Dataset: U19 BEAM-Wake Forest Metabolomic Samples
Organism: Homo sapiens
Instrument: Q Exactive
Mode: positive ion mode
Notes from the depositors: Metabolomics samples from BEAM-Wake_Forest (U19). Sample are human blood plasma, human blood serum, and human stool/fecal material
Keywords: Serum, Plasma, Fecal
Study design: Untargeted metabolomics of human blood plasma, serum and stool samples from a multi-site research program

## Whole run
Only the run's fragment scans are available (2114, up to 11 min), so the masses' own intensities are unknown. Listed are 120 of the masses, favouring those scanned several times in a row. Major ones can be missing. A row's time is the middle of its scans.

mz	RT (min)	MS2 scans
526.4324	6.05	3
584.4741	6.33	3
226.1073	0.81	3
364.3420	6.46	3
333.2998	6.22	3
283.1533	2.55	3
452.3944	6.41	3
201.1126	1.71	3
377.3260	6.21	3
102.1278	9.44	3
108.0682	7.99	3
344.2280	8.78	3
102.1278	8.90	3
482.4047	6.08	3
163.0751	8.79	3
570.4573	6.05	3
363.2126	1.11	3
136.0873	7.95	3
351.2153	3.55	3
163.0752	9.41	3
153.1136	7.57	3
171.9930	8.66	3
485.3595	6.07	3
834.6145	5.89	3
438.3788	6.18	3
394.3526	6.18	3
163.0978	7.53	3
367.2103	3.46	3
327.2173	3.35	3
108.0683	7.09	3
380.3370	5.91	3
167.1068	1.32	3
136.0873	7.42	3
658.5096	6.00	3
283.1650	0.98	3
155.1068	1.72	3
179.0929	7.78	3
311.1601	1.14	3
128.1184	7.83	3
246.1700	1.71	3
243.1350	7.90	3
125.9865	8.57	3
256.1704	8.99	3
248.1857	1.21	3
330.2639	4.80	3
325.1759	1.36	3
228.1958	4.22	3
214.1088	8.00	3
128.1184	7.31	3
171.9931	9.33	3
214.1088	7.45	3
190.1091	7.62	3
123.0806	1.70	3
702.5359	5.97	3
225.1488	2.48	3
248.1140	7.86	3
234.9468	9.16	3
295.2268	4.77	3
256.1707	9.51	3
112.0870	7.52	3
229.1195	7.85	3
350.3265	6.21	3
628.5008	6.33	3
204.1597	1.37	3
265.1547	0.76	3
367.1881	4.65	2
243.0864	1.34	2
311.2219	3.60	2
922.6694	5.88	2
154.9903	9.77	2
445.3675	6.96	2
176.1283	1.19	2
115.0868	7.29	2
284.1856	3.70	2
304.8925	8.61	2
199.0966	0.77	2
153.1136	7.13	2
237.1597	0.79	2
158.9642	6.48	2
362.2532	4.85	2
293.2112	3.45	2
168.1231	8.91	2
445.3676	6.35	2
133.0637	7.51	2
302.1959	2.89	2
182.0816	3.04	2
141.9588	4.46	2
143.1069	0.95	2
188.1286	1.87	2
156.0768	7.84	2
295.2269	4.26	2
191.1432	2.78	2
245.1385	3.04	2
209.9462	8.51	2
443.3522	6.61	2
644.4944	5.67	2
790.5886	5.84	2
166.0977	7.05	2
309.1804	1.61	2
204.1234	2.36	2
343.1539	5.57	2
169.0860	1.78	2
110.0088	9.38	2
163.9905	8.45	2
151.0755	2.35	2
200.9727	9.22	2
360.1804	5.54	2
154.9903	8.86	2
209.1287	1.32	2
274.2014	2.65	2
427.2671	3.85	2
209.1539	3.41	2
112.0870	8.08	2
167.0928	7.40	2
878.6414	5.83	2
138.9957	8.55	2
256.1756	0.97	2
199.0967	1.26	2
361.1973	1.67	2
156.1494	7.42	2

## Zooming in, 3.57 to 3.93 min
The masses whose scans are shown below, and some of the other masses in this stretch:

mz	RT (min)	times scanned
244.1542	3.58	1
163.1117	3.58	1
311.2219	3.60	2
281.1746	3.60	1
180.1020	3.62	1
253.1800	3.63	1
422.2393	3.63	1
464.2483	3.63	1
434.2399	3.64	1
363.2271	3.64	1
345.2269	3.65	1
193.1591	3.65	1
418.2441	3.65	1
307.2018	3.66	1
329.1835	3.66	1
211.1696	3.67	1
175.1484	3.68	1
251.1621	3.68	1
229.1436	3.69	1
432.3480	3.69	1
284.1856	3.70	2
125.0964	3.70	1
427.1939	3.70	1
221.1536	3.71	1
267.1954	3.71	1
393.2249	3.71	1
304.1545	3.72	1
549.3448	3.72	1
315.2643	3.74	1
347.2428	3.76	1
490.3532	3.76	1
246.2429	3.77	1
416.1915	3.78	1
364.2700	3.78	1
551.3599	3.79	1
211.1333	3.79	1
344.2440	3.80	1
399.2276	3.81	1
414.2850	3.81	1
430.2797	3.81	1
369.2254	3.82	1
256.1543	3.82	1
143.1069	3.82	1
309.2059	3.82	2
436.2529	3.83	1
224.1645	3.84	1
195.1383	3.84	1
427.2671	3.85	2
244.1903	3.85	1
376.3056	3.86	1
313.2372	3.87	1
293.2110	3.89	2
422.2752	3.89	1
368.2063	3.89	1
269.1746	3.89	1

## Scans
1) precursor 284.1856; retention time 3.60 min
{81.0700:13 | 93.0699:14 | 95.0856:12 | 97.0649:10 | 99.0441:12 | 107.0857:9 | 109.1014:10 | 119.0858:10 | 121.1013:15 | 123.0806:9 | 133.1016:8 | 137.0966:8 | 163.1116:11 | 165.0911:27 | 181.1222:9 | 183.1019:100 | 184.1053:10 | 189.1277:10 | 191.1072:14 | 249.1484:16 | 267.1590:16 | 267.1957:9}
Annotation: The ion is C15H26NO4+.
Peak formulas, by exact mass: 81.0700 = C6H9+; 93.0699 = C7H9+ (loss of C8H17NO4); 95.0856 = C7H11+ (loss of C8H15NO4); 97.0649 = C6H9O+ (loss of C9H17NO3); 99.0441 = C5H7O2+ (loss of C10H19NO2); 107.0857 = C8H11+ (loss of C7H15NO4); 109.1014 = C8H13+ (loss of C7H13NO4); 119.0858 = C9H11+ (loss of C6H15NO4); 121.1013 = C9H13+ (loss of C6H13NO4); 123.0806 = C8H11O+ (loss of C7H15NO3); 133.1016 = C10H13+ (loss of C5H13NO4); 137.0966 = C9H13O+ (loss of C6H13NO3); 163.1116 = C11H15O+ (loss of C4H11NO3); 165.0911 = C10H13O2+ (loss of C5H13NO2); 181.1222 = C11H17O2+ (loss of C4H9NO2); 183.1019 = C10H15O3+ (loss of C5H11NO); 189.1277 = C13H17O+; 191.1072 = C12H15O2+; 249.1484 = C15H21O3+ (loss of H2O + NH3); 267.1590 = C15H23O4+ (loss of NH3)

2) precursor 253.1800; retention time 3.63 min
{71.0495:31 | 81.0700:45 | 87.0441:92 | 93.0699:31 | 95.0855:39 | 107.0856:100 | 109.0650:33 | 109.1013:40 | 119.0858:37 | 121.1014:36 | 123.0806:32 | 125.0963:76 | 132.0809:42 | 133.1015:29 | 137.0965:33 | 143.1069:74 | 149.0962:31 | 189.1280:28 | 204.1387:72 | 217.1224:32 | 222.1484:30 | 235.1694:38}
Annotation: The ion is C15H25O3+.
Peak formulas, by exact mass: 71.0495 = C4H7O+ (loss of C11H18O2); 81.0700 = C6H9+ (loss of C9H16O3); 87.0441 = C4H7O2+ (loss of C11H18O); 93.0699 = C7H9+ (loss of C8H16O3); 95.0855 = C7H11+ (loss of C8H14O3); 107.0856 = C8H11+ (loss of C7H14O3); 109.0650 = C7H9O+ (loss of C8H16O2); 109.1013 = C8H13+ (loss of C7H12O3); 119.0858 = C9H11+ (loss of C6H14O3); 121.1014 = C9H13+ (loss of C6H12O3); 123.0806 = C8H11O+ (loss of C7H14O2); 125.0963 = C8H13O+ (loss of C7H12O2); 133.1015 = C10H13+ (loss of C5H12O3); 137.0965 = C9H13O+ (loss of C6H12O2); 143.1069 = C8H15O2+ (loss of C7H10O); 149.0962 = C10H13O+ (loss of C5H12O2); 189.1280 = C13H17O+; 235.1694 = C15H23O2+ (loss of H2O)

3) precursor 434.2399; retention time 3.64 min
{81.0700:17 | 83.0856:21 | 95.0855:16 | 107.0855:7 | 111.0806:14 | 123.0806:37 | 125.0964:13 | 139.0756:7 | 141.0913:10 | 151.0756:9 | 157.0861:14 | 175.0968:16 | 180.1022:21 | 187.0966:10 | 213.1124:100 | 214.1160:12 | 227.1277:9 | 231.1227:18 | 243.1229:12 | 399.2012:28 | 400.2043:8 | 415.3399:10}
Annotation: The ion is C20H36NO9+.
Peak formulas, by exact mass: 81.0700 = C6H9+; 83.0856 = C6H11+; 95.0855 = C7H11+; 107.0855 = C8H11+; 111.0806 = C7H11O+; 123.0806 = C8H11O+; 125.0964 = C8H13O+; 139.0756 = C8H11O2+; 141.0913 = C8H13O2+; 151.0756 = C9H11O2+; 157.0861 = C8H13O3+; 175.0968 = C8H15O4+; 180.1022 = C10H14NO2+; 187.0966 = C9H15O4+; 213.1124 = C11H17O4+; 227.1277 = C12H19O4+; 231.1227 = C11H19O5+; 243.1229 = C12H19O5+ (loss of C8H17NO4); 399.2012 = C20H31O8+ (loss of H2O + NH3)

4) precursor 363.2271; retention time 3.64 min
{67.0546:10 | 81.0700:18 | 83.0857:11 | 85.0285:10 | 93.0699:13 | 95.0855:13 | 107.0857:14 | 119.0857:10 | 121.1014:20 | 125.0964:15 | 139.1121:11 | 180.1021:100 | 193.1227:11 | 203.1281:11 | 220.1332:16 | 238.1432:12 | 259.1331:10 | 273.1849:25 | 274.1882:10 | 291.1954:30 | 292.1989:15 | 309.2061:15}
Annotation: Ranked ion formulas (unconfirmed): C20H31N2O4+, score 0.35. Low-mass fragments fit 139.1121 C9H15O+, 125.0964 C8H13O+, 121.1014 C9H13+, 119.0857 C9H11+, 107.0857 C8H11+, 95.0855 C7H11+, 93.0699 C7H9+, 85.0285 C4H5O2+, 83.0857 C6H11+, 81.0700 C6H9+, 67.0546 C5H7+.

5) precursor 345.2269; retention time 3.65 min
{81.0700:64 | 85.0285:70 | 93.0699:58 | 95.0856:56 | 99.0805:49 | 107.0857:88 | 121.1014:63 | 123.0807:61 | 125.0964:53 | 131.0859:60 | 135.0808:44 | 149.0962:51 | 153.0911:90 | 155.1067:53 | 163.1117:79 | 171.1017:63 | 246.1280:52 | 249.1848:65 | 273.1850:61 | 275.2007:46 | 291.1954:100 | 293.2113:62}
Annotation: The ion is C18H33O6+.
Peak formulas, by exact mass: 81.0700 = C6H9+; 85.0285 = C4H5O2+; 93.0699 = C7H9+; 95.0856 = C7H11+; 99.0805 = C6H11O+; 107.0857 = C8H11+; 121.1014 = C9H13+; 123.0807 = C8H11O+; 125.0964 = C8H13O+; 131.0859 = C10H11+; 135.0808 = C9H11O+; 149.0962 = C10H13O+; 153.0911 = C9H13O2+ (loss of C9H20O4); 155.1067 = C9H15O2+ (loss of C9H18O4); 163.1117 = C11H15O+; 171.1017 = C9H15O3+ (loss of C9H18O3); 249.1848 = C16H25O2+; 273.1850 = C18H25O2+; 291.1954 = C18H27O3+ (loss of 3 H2O)

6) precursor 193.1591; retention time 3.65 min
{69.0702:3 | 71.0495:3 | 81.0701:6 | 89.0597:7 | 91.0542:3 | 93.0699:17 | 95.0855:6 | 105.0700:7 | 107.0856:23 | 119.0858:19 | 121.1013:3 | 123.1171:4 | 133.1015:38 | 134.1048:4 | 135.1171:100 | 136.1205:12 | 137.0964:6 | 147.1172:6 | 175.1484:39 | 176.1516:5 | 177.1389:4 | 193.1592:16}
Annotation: C13H21O+; most likely C13H20O as [M+H]+. No structure assigned.
Possible structures for C13H20O [M+H]+ (probability): Ionone, CC(=O)C=CC1C(C)=CCCC1(C)C: 0.05; 1-(3-methyl-6-prop-1-en-2-ylcyclohex-2-en-1-yl)propan-2-one, C=C(C)C1CCC(C)=CC1CC(C)=O: 0.05; pseudoionone, CC(=O)C=CC=C(C)CCC=C(C)C: 0.04; other: 0.86
Peak formulas, by exact mass: 81.0701 = C6H9+ (loss of C7H12O); 93.0699 = C7H9+ (loss of C6H12O); 95.0855 = C7H11+ (loss of C6H10O); 105.0700 = C8H9+ (loss of C5H12O); 107.0856 = C8H11+ (loss of C5H10O); 119.0858 = C9H11+ (loss of C4H10O); 123.1171 = C9H15+ (loss of C4H6O); 133.1015 = C10H13+ (loss of C3H8O); 135.1171 = C10H15+ (loss of C3H6O); 137.0964 = C9H13O+ (loss of C4H8); 147.1172 = C11H15+ (loss of C2H6O); 175.1484 = C13H19+ (loss of H2O); 193.1592 = C13H21O+ (precursor)

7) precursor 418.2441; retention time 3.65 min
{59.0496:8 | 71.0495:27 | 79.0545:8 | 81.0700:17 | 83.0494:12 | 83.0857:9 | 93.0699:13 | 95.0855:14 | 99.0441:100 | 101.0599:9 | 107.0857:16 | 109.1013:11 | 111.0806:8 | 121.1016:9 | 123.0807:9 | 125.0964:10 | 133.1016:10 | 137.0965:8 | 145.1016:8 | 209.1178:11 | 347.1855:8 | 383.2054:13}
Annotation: C20H36NO8+; most likely C20H32O8 as [M+NH4]+. No structure assigned.
Peak formulas, by exact mass: 59.0496 = C3H7O+; 71.0495 = C4H7O+; 79.0545 = C6H7+; 81.0700 = C6H9+; 83.0494 = C5H7O+; 83.0857 = C6H11+; 93.0699 = C7H9+; 95.0855 = C7H11+; 99.0441 = C5H7O2+; 101.0599 = C5H9O2+; 107.0857 = C8H11+; 109.1013 = C8H13+; 111.0806 = C7H11O+; 121.1016 = C9H13+; 123.0807 = C8H11O+; 125.0964 = C8H13O+; 133.1016 = C10H13+; 137.0965 = C9H13O+; 145.1016 = C11H13+; 209.1178 = C12H17O3+; 347.1855 = C20H27O5+

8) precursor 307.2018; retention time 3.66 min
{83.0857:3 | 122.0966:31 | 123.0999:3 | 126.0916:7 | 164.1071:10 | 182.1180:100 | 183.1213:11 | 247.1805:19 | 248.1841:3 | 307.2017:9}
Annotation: Tentative composition C17H27N2O3+.
Peak formulas, by exact mass: 122.0966 = C8H12N+ (loss of C9H15NO3); 126.0916 = C7H12NO+ (loss of C10H15NO2); 164.1071 = C10H14NO+ (loss of C7H13NO2); 182.1180 = C10H16NO2+ (loss of C7H11NO); 247.1805 = C15H23N2O+ (loss of C2H4O2); 307.2017 = C17H27N2O3+ (precursor)

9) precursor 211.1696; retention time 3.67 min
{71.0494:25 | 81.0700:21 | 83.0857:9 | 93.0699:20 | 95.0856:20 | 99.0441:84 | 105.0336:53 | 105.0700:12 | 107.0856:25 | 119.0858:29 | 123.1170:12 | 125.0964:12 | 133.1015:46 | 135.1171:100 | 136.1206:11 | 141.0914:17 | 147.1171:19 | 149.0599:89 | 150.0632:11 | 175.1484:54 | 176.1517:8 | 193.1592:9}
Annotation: C13H23O2+; most likely C13H22O2 as [M+H]+. No structure assigned.
Peak formulas, by exact mass: 71.0494 = C4H7O+ (loss of C9H16O); 81.0700 = C6H9+ (loss of C7H14O2); 83.0857 = C6H11+ (loss of C7H12O2); 93.0699 = C7H9+ (loss of C6H14O2); 95.0856 = C7H11+ (loss of C6H12O2); 99.0441 = C5H7O2+ (loss of C8H16); 105.0700 = C8H9+; 107.0856 = C8H11+ (loss of C5H12O2); 123.1170 = C9H15+ (loss of C4H8O2); 125.0964 = C8H13O+ (loss of C5H10O); 133.1015 = C10H13+; 135.1171 = C10H15+ (loss of C3H8O2); 141.0914 = C8H13O2+ (loss of C5H10); 147.1171 = C11H15+; 175.1484 = C13H19+ (loss of 2 H2O); 193.1592 = C13H21O+ (loss of H2O)

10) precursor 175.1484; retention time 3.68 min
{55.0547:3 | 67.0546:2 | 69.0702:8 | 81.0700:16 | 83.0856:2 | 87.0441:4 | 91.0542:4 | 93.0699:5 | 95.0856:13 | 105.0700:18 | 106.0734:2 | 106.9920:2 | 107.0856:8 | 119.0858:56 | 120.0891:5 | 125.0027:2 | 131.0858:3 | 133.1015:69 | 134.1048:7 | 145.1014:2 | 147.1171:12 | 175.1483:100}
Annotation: Appears at about the same time as scan 6, and the two masses fit one molecule, C13H20O, as [M+H]+ there and [M+H-H2O]+ here. The ion is then C13H19+.
Possible structures for C13H20O [M+H-H2O]+ (probability): 2,5,5-trimethyl-1,3,6,7-tetrahydronaphthalen-2-ol, CC1(O)CC=C2C(=CCCC2(C)C)C1: 0.12; CC1=CC2=CC(O)CC(C)(C)C2CC1 (in silico): 0.03; other: 0.85
Peak formulas, by exact mass: 55.0547 = C4H7+ (loss of C9H12); 69.0702 = C5H9+ (loss of C8H10); 81.0700 = C6H9+ (loss of C7H10); 91.0542 = C7H7+ (loss of C6H12); 93.0699 = C7H9+ (loss of C6H10); 95.0856 = C7H11+ (loss of C6H8); 105.0700 = C8H9+ (loss of C5H10); 107.0856 = C8H11+ (loss of C5H8); 119.0858 = C9H11+ (loss of C4H8); 133.1015 = C10H13+ (loss of C3H6); 147.1171 = C11H15+ (loss of C2H4); 175.1483 = C13H19+ (precursor)

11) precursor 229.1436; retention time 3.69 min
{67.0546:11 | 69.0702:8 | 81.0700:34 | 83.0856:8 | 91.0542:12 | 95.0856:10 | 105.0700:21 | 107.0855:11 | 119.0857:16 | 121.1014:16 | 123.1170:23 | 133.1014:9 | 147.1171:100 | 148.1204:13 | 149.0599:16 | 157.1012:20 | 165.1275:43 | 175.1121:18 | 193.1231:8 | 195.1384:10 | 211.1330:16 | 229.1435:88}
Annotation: [M+H]+ of C12H20O4. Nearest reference: FA 12:2;O2; the fit is partial.
Peak formulas, by exact mass: 67.0546 = C5H7+ (loss of C7H14O4); 69.0702 = C5H9+ (loss of C7H12O4); 81.0700 = C6H9+ (loss of C6H12O4); 83.0856 = C6H11+ (loss of C6H10O4); 91.0542 = C7H7+; 95.0856 = C7H11+ (loss of C5H10O4); 105.0700 = C8H9+; 107.0855 = C8H11+ (loss of C4H10O4); 119.0857 = C9H11+; 121.1014 = C9H13+ (loss of C3H8O4); 123.1170 = C9H15+ (loss of C3H6O4); 133.1014 = C10H13+; 147.1171 = C11H15+; 157.1012 = C12H13+; 165.1275 = C11H17O+ (loss of CH2O2 + H2O); 175.1121 = C12H15O+ (loss of 3 H2O); 193.1231 = C12H17O2+ (loss of 2 H2O); 229.1435 = C12H21O4+ (precursor)

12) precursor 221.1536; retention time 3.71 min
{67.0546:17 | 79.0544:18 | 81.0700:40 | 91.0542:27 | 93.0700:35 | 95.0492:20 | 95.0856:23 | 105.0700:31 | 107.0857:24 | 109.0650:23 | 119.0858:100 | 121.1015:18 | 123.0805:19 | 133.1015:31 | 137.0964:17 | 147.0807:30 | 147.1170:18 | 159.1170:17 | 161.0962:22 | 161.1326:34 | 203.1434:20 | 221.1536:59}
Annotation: The ion is C14H21O2+.
Peak formulas, by exact mass: 67.0546 = C5H7+ (loss of C9H14O2); 79.0544 = C6H7+ (loss of C8H14O2); 81.0700 = C6H9+ (loss of C8H12O2); 91.0542 = C7H7+ (loss of C7H14O2); 93.0700 = C7H9+ (loss of C7H12O2); 95.0492 = C6H7O+ (loss of C8H14O); 95.0856 = C7H11+ (loss of C7H10O2); 105.0700 = C8H9+ (loss of C6H12O2); 107.0857 = C8H11+ (loss of C6H10O2); 109.0650 = C7H9O+ (loss of C7H12O); 119.0858 = C9H11+ (loss of C5H10O2); 121.1015 = C9H13+ (loss of C5H8O2); 123.0805 = C8H11O+ (loss of C6H10O); 133.1015 = C10H13+ (loss of C4H8O2); 137.0964 = C9H13O+ (loss of C5H8O); 147.0807 = C10H11O+ (loss of C4H10O); 147.1170 = C11H15+ (loss of C3H6O2); 159.1170 = C12H15+ (loss of C2H6O2); 161.0962 = C11H13O+ (loss of C3H8O); 161.1326 = C12H17+ (loss of C2H4O2); 203.1434 = C14H19O+ (loss of H2O); 221.1536 = C14H21O2+ (precursor)

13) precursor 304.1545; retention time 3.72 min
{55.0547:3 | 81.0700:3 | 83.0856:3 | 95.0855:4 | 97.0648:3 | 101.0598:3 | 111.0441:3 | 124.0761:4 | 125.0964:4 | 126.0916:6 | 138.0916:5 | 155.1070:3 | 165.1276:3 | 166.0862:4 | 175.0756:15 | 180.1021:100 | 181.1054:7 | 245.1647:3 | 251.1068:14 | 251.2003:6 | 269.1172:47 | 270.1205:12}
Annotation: The ion is C17H22NO4+.
Peak formulas, by exact mass: 125.0964 = C8H13O+ (loss of C9H9NO3); 166.0862 = C9H12NO2+ (loss of C8H10O2); 175.0756 = C11H11O2+ (loss of C6H11NO2); 180.1021 = C10H14NO2+ (loss of C7H8O2); 251.1068 = C17H15O2+ (loss of 2 H2O + NH3); 269.1172 = C17H17O3+ (loss of H2O + NH3)

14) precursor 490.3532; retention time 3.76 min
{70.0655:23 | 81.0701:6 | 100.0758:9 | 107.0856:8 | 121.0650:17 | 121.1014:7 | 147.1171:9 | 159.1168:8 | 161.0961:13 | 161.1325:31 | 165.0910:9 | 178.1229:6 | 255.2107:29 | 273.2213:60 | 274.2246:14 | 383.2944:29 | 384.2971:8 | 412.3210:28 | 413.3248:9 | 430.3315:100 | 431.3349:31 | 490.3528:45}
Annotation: C29H48NO5+; most likely C29H47NO5 as [M+H]+. No structure assigned. Likely class: Steroids and steroid derivatives.
Possible structures for C29H47NO5 [M+H]+ (probability): CC(=O)OC1CC(CO)CNC12OC1CC3C4CCC5CC(O)CCC5(C)C4CCC3(C)C1C2C (in silico): 0.15; CC(=O)OC1CCC2(C)C(CCC3C2CCC2(C)C3CC3OC4(NCC(CO)CC4O)C(C)C32)C1 (in silico): 0.03; other: 0.82
Peak formulas, by exact mass: 70.0655 = C4H8N+; 81.0701 = C6H9+; 100.0758 = C5H10NO+; 107.0856 = C8H11+; 121.0650 = C8H9O+; 121.1014 = C9H13+; 147.1171 = C11H15+; 159.1168 = C12H15+; 161.0961 = C11H13O+; 161.1325 = C12H17+; 165.0910 = C10H13O2+; 178.1229 = C11H16NO+; 255.2107 = C19H27+; 273.2213 = C19H29O+; 383.2944 = C26H39O2+ (loss of C3H9NO3); 412.3210 = C27H42NO2+ (loss of C2H6O3); 430.3315 = C27H44NO3+ (loss of C2H4O2); 490.3528 = C29H48NO5+ (precursor)

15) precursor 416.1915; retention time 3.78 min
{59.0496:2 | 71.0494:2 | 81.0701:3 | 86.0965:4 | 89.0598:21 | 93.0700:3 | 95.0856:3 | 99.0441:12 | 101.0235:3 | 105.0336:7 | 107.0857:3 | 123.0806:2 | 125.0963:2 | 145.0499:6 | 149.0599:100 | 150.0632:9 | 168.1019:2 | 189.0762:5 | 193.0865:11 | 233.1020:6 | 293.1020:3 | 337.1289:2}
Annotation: C19H30NO9+; most likely C19H26O9 as [M+NH4]+. No structure assigned. Likely class: Benzene and substituted derivatives.
Possible structures for C19H26O9 [M+NH4]+ (probability): O=C(CCC(=O)OCCOCCOC(=O)c1ccccc1)OCCOCCO (in silico): 0.11; other: 0.89
Peak formulas, by exact mass: 89.0598 = C4H9O2+; 99.0441 = C5H7O2+; 105.0336 = C7H5O+; 145.0499 = C6H9O4+; 149.0599 = C9H9O2+; 189.0762 = C8H13O5+; 193.0865 = C11H13O3+; 233.1020 = C10H17O6+ (loss of C9H13NO3)

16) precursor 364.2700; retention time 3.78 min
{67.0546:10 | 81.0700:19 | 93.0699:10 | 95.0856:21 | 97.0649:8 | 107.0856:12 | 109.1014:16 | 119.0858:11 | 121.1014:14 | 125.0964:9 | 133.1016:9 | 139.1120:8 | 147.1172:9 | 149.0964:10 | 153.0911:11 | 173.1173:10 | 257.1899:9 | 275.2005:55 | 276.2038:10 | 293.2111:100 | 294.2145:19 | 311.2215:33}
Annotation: C18H38NO6+; most likely C18H34O6 as [M+NH4]+. No structure assigned. Likely class: Fatty Acyls.
Possible structures for C18H34O6 [M+NH4]+ (probability): Phloionic acid, O=C(O)CCCCCCCC(O)C(O)CCCCCCCC(=O)O: 0.46; other: 0.54
Peak formulas, by exact mass: 67.0546 = C5H7+; 81.0700 = C6H9+; 93.0699 = C7H9+; 95.0856 = C7H11+; 97.0649 = C6H9O+; 107.0856 = C8H11+; 109.1014 = C8H13+; 119.0858 = C9H11+; 121.1014 = C9H13+; 125.0964 = C8H13O+; 133.1016 = C10H13+; 139.1120 = C9H15O+; 147.1172 = C11H15+; 149.0964 = C10H13O+; 153.0911 = C9H13O2+; 173.1173 = C9H17O3+ (loss of C9H21NO3); 275.2005 = C18H27O2+; 293.2111 = C18H29O3+; 311.2215 = C18H31O4+ (loss of 2 H2O + NH3)

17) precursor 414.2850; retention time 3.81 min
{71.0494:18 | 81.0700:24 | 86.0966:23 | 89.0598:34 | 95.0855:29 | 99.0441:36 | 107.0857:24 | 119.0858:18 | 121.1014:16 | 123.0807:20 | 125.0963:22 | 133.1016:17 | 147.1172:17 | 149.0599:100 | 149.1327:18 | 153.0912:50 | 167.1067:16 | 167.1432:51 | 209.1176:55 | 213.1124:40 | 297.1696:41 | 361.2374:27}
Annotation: The ion is C22H40NO6+.
Peak formulas, by exact mass: 71.0494 = C4H7O+; 81.0700 = C6H9+; 95.0855 = C7H11+; 99.0441 = C5H7O2+; 107.0857 = C8H11+; 119.0858 = C9H11+; 121.1014 = C9H13+; 123.0807 = C8H11O+; 125.0963 = C8H13O+; 133.1016 = C10H13+; 147.1172 = C11H15+; 149.0599 = C9H9O2+; 149.1327 = C11H17+; 153.0912 = C9H13O2+; 167.1067 = C10H15O2+; 167.1432 = C11H19O+; 209.1176 = C12H17O3+; 213.1124 = C11H17O4+; 297.1696 = C16H25O5+ (loss of C6H15NO); 361.2374 = C22H33O4+ (loss of 2 H2O + NH3)

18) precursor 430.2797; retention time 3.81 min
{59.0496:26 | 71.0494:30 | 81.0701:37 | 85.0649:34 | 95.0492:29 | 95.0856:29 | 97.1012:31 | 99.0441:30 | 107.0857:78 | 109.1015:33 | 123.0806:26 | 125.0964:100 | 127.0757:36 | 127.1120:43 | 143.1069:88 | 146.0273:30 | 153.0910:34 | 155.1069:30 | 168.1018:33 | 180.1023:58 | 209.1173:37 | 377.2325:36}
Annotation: The ion is C22H40NO7+.
Peak formulas, by exact mass: 59.0496 = C3H7O+; 71.0494 = C4H7O+; 81.0701 = C6H9+; 85.0649 = C5H9O+; 95.0492 = C6H7O+; 95.0856 = C7H11+; 97.1012 = C7H13+; 99.0441 = C5H7O2+; 107.0857 = C8H11+; 109.1015 = C8H13+; 123.0806 = C8H11O+; 125.0964 = C8H13O+; 127.0757 = C7H11O2+; 127.1120 = C8H15O+; 143.1069 = C8H15O2+; 153.0910 = C9H13O2+; 155.1069 = C9H15O2+; 168.1018 = C9H14NO2+; 180.1023 = C10H14NO2+; 209.1173 = C12H17O3+; 377.2325 = C22H33O5+ (loss of 2 H2O + NH3)

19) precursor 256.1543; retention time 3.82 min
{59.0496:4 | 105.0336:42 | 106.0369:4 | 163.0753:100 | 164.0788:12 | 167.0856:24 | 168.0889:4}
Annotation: The ion is C13H22NO4+. Likely class: Benzene and substituted derivatives.
Peak formulas, by exact mass: 59.0496 = C3H7O+ (loss of C10H15NO3); 105.0336 = C7H5O+; 163.0753 = C10H11O2+; 167.0856 = C13H11+

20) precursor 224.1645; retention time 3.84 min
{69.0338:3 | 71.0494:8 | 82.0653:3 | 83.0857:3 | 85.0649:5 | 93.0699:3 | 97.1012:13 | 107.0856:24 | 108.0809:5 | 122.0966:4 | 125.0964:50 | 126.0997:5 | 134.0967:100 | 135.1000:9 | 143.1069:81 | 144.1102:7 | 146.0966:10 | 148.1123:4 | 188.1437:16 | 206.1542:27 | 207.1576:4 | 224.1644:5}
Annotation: The ion is C13H22NO2+.
Peak formulas, by exact mass: 71.0494 = C4H7O+ (loss of C9H15NO); 85.0649 = C5H9O+ (loss of C8H13NO); 97.1012 = C7H13+ (loss of C6H9NO2); 107.0856 = C8H11+ (loss of C5H11NO2); 108.0809 = C7H10N+ (loss of C6H12O2); 122.0966 = C8H12N+ (loss of C5H10O2); 125.0964 = C8H13O+ (loss of C5H9NO); 134.0967 = C9H12N+ (loss of C4H10O2); 143.1069 = C8H15O2+ (loss of C5H7N); 146.0966 = C10H12N+; 188.1437 = C13H18N+ (loss of 2 H2O); 206.1542 = C13H20NO+ (loss of H2O); 224.1644 = C13H22NO2+ (precursor)

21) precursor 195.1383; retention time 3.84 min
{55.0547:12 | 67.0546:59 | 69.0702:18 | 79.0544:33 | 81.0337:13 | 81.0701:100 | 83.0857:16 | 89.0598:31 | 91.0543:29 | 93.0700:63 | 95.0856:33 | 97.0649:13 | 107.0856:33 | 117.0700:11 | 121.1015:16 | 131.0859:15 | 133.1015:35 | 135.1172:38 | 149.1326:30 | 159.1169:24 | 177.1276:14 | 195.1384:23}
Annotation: The ion is C12H19O2+.
Peak formulas, by exact mass: 55.0547 = C4H7+ (loss of C8H12O2); 67.0546 = C5H7+ (loss of C7H12O2); 69.0702 = C5H9+ (loss of C7H10O2); 79.0544 = C6H7+ (loss of C6H12O2); 81.0337 = C5H5O+ (loss of C7H14O); 81.0701 = C6H9+ (loss of C6H10O2); 83.0857 = C6H11+ (loss of C6H8O2); 91.0543 = C7H7+ (loss of C5H12O2); 93.0700 = C7H9+ (loss of C5H10O2); 95.0856 = C7H11+ (loss of C5H8O2); 97.0649 = C6H9O+ (loss of C6H10O); 107.0856 = C8H11+ (loss of C4H8O2); 117.0700 = C9H9+; 121.1015 = C9H13+ (loss of C3H6O2); 131.0859 = C10H11+; 133.1015 = C10H13+ (loss of C2H6O2); 135.1172 = C10H15+ (loss of C2H4O2); 149.1326 = C11H17+ (loss of CH2O2); 159.1169 = C12H15+ (loss of 2 H2O); 177.1276 = C12H17O+ (loss of H2O); 195.1384 = C12H19O2+ (precursor)

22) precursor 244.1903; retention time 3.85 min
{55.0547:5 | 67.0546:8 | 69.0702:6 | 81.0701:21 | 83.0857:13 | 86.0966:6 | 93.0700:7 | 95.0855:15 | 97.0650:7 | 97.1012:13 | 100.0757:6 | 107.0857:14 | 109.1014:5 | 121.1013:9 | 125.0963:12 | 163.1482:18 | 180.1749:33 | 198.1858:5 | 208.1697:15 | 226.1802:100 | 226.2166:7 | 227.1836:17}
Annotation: C13H26NO3+; most likely C13H25NO3 as [M+H]+. No structure assigned.
Possible structures for C13H25NO3 [M+H]+ (probability): 13-amino-13-oxotridecanoic acid, NC(=O)CCCCCCCCCCCC(=O)O (in silico): 0.21; other: 0.79
Peak formulas, by exact mass: 55.0547 = C4H7+ (loss of C9H19NO3); 67.0546 = C5H7+ (loss of C8H19NO3); 69.0702 = C5H9+ (loss of C8H17NO3); 81.0701 = C6H9+ (loss of C7H17NO3); 83.0857 = C6H11+ (loss of C7H15NO3); 86.0966 = C5H12N+ (loss of C8H14O3); 93.0700 = C7H9+; 95.0855 = C7H11+ (loss of C6H15NO3); 97.0650 = C6H9O+ (loss of C7H17NO2); 97.1012 = C7H13+ (loss of C6H13NO3); 100.0757 = C5H10NO+ (loss of C8H16O2); 107.0857 = C8H11+; 109.1014 = C8H13+ (loss of C5H13NO3); 121.1013 = C9H13+; 125.0963 = C8H13O+ (loss of C5H13NO2); 163.1482 = C12H19+; 180.1749 = C12H22N+ (loss of CH2O2 + H2O); 198.1858 = C12H24NO+ (loss of CH2O2); 208.1697 = C13H22NO+ (loss of 2 H2O); 226.1802 = C13H24NO2+ (loss of H2O)

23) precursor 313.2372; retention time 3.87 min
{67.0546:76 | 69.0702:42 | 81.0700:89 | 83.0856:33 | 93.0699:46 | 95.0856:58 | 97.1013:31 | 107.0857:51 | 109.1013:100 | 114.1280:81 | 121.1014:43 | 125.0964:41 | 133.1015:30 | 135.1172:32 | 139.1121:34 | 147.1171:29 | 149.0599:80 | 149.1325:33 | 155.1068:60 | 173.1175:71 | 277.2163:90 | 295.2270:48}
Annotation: The ion is C18H33O4+.
Peak formulas, by exact mass: 67.0546 = C5H7+; 69.0702 = C5H9+; 81.0700 = C6H9+; 83.0856 = C6H11+; 93.0699 = C7H9+; 95.0856 = C7H11+; 97.1013 = C7H13+; 107.0857 = C8H11+; 109.1013 = C8H13+; 121.1014 = C9H13+ (loss of C9H20O4); 125.0964 = C8H13O+ (loss of C10H20O3); 133.1015 = C10H13+; 135.1172 = C10H15+ (loss of C8H18O4); 139.1121 = C9H15O+ (loss of C9H18O3); 147.1171 = C11H15+; 149.0599 = C9H9O2+; 149.1325 = C11H17+ (loss of C7H16O4); 155.1068 = C9H15O2+ (loss of C9H18O2); 173.1175 = C9H17O3+ (loss of C9H16O); 277.2163 = C18H29O2+ (loss of 2 H2O); 295.2270 = C18H31O3+ (loss of H2O)

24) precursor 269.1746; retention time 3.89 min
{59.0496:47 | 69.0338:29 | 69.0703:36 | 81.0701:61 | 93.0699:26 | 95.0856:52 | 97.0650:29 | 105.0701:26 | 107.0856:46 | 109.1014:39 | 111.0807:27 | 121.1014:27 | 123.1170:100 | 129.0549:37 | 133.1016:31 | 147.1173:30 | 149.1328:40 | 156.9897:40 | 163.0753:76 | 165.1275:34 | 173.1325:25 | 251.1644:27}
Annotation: The ion is C15H25O4+.
Peak formulas, by exact mass: 59.0496 = C3H7O+; 69.0338 = C4H5O+; 69.0703 = C5H9+; 81.0701 = C6H9+ (loss of C9H16O4); 93.0699 = C7H9+ (loss of C8H16O4); 95.0856 = C7H11+ (loss of C8H14O4); 97.0650 = C6H9O+ (loss of C9H16O3); 105.0701 = C8H9+ (loss of C7H16O4); 107.0856 = C8H11+ (loss of C7H14O4); 109.1014 = C8H13+ (loss of C7H12O4); 111.0807 = C7H11O+ (loss of C8H14O3); 121.1014 = C9H13+ (loss of C6H12O4); 123.1170 = C9H15+ (loss of C6H10O4); 129.0549 = C6H9O3+ (loss of C9H16O); 133.1016 = C10H13+ (loss of C5H12O4); 147.1173 = C11H15+ (loss of C4H10O4); 149.1328 = C11H17+ (loss of C4H8O4); 165.1275 = C11H17O+ (loss of C4H8O3); 173.1325 = C13H17+; 251.1644 = C15H23O3+ (loss of H2O)

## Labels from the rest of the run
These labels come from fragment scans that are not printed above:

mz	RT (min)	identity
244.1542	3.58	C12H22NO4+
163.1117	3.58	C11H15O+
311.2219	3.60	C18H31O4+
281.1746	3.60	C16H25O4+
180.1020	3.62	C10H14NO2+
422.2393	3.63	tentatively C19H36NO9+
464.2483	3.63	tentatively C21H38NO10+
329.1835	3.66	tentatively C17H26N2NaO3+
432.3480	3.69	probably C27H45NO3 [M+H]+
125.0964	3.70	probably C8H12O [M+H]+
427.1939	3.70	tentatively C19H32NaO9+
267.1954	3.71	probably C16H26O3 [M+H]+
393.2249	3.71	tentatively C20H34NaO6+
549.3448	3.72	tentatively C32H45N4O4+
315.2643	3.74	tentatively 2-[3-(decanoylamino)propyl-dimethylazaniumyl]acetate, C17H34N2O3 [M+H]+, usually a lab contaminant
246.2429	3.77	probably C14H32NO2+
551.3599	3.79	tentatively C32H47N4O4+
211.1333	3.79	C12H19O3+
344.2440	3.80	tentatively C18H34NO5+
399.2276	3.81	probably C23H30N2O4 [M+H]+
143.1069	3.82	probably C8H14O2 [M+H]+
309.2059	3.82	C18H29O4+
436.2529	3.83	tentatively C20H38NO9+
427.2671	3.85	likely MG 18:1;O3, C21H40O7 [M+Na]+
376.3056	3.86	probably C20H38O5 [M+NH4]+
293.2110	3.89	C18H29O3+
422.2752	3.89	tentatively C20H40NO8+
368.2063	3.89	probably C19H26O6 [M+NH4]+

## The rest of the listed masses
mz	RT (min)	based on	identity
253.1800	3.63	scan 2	C15H25O3+
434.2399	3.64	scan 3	C20H36NO9+
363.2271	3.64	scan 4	unknown
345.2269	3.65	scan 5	C18H33O6+
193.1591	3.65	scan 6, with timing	probably [M+H-H2O]+ of the molecule that gives 211.1696 (C13H22O2)
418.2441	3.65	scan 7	probably C20H32O8 [M+NH4]+
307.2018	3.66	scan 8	tentatively C17H27N2O3+
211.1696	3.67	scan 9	probably C13H22O2 [M+H]+
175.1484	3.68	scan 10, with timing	probably [M+H-2H2O]+ of the molecule that gives 211.1696 (C13H22O2)
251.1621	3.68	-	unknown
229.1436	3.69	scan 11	tentatively FA 12:2;O2 or an isomer, C12H20O4 [M+H]+
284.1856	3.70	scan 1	C15H26NO4+
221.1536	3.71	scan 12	C14H21O2+
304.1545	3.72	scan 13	C17H22NO4+
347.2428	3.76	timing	probably [M+H]+ of the molecule that gives 364.2700 (C18H34O6)
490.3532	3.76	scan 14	probably C29H47NO5 [M+H]+
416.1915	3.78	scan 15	probably C19H26O9 [M+NH4]+
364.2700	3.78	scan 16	probably C18H34O6 [M+NH4]+
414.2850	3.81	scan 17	C22H40NO6+
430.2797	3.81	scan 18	C22H40NO7+
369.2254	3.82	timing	probably [M+Na]+ of the molecule that gives 364.2700 (C18H34O6)
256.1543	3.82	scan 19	C13H22NO4+
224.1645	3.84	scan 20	C13H22NO2+
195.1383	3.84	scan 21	C12H19O2+
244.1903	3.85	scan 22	probably C13H25NO3 [M+H]+
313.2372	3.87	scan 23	C18H33O4+
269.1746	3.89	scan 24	C15H25O4+

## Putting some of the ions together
- At 3.67 min, 3 masses probably come from one molecule, C13H22O2: 211.1696 [M+H]+, 193.1591 [M+H-H2O]+ and 175.1484 [M+H-2H2O]+.
- At 3.78 min, 3 masses probably come from one molecule, C18H34O6: 364.2700 [M+NH4]+, 347.2428 [M+H]+ and 369.2254 [M+Na]+.